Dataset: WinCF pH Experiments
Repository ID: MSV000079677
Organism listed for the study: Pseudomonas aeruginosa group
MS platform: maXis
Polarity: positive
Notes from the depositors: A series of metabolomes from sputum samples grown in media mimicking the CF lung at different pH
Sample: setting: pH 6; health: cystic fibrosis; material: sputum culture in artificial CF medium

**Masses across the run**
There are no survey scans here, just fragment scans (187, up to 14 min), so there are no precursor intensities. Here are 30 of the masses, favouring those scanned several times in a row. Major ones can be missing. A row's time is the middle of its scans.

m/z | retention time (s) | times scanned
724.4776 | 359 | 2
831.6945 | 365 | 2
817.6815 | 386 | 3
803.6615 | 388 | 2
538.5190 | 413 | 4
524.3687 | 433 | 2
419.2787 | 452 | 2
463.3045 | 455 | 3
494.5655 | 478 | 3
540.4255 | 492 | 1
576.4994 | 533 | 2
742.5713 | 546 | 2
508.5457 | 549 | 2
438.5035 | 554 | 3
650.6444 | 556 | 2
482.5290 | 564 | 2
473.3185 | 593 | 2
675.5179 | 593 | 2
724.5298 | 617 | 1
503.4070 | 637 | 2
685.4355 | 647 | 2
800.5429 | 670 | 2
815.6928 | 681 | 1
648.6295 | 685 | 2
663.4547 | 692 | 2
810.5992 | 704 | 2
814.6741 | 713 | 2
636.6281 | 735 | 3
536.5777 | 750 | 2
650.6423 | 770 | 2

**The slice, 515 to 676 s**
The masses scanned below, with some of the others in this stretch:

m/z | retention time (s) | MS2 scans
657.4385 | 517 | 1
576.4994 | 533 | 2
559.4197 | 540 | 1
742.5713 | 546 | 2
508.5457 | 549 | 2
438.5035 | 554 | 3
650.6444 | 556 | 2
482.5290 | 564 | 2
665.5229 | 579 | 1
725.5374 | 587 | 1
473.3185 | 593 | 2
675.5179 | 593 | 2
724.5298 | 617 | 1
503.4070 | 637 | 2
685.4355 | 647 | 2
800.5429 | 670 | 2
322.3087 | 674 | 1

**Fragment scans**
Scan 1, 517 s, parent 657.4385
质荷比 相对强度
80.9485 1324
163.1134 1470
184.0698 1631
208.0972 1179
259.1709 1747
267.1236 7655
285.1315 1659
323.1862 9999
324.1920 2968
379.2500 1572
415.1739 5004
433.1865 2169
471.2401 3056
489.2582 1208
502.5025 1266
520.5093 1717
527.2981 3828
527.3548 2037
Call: Ion formula probably C39H61O8+.
Peak formulas, by exact mass:
- 267.1236 C14H19O5+
- 285.1315 C14H21O6+
- 323.1862 C18H27O5+
- 379.2500 C22H35O5+
- 415.1739 C23H27O7+
- 433.1865 C23H29O8+
- 471.2401 C27H35O7+
- 527.2981 C31H43O7+
Possible structures for C39H60O8 [M+H]+ (probability):
- 38% CC(C)(C)c1cc(CCC(=O)OCC(CO)(CO)COC(=O)CCc2cc(C(C)(C)C)c(O)c(C(C)(C)C)c2)cc(C(C)(C)C)c1O
- 62% other

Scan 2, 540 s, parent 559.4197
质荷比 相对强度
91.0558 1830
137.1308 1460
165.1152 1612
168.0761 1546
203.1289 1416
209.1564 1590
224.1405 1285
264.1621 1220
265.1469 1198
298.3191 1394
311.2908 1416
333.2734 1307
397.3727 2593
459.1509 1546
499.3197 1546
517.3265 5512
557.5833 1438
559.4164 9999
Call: Fragments with one fitting formula: 168.0761 C7H10N3O2+. No confident formula. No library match.

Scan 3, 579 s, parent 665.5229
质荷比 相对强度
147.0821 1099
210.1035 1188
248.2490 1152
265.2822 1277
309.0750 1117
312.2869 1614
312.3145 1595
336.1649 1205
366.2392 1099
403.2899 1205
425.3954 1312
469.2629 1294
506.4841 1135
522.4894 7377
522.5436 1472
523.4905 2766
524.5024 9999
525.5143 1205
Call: Tentatively the lipid PE-Cer 33:0;O3 (C35H73N2O7P, [M+H]+).
Peak formulas, by exact mass:
- 366.2392 C17H37NO5P+
- 522.4894 C33H64NO3+
- 524.5024 C33H66NO3+

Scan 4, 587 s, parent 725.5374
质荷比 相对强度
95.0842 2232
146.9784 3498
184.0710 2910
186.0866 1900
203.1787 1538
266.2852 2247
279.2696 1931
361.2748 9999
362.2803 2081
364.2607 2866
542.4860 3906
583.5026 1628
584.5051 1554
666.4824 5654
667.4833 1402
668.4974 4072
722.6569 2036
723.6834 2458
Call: No confident formula. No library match.

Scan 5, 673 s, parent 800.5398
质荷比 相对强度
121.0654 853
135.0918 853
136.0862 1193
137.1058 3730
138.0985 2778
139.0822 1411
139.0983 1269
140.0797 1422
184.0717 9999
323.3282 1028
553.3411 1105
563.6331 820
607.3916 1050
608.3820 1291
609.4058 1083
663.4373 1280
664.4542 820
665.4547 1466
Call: Ion formula probably C43H79NO10P+. A better scan would help confirm this.

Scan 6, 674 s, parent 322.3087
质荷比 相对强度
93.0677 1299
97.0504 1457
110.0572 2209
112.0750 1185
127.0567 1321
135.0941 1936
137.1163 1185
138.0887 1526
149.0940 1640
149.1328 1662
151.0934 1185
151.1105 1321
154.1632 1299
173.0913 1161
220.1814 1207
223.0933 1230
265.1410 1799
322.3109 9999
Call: Fragments with one fitting formula: 149.1328 C11H17+, 97.0504 C3H5N4+. No confident formula. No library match.

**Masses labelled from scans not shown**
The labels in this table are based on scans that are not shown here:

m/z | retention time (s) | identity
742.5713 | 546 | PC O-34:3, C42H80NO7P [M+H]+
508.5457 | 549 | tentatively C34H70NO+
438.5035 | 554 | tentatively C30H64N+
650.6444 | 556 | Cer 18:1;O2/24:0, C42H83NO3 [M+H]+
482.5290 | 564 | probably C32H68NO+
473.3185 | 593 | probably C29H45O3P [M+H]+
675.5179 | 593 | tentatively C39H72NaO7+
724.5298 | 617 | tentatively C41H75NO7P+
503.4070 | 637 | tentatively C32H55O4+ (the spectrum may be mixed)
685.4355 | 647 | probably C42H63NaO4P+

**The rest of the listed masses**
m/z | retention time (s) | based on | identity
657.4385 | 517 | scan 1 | tentatively C39H61O8+
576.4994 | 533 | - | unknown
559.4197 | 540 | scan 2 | unknown
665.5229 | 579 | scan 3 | tentatively PE-Cer 33:0;O3, C35H73N2O7P [M+H]+
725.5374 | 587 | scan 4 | unknown
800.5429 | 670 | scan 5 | tentatively C43H79NO10P+
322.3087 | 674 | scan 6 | unknown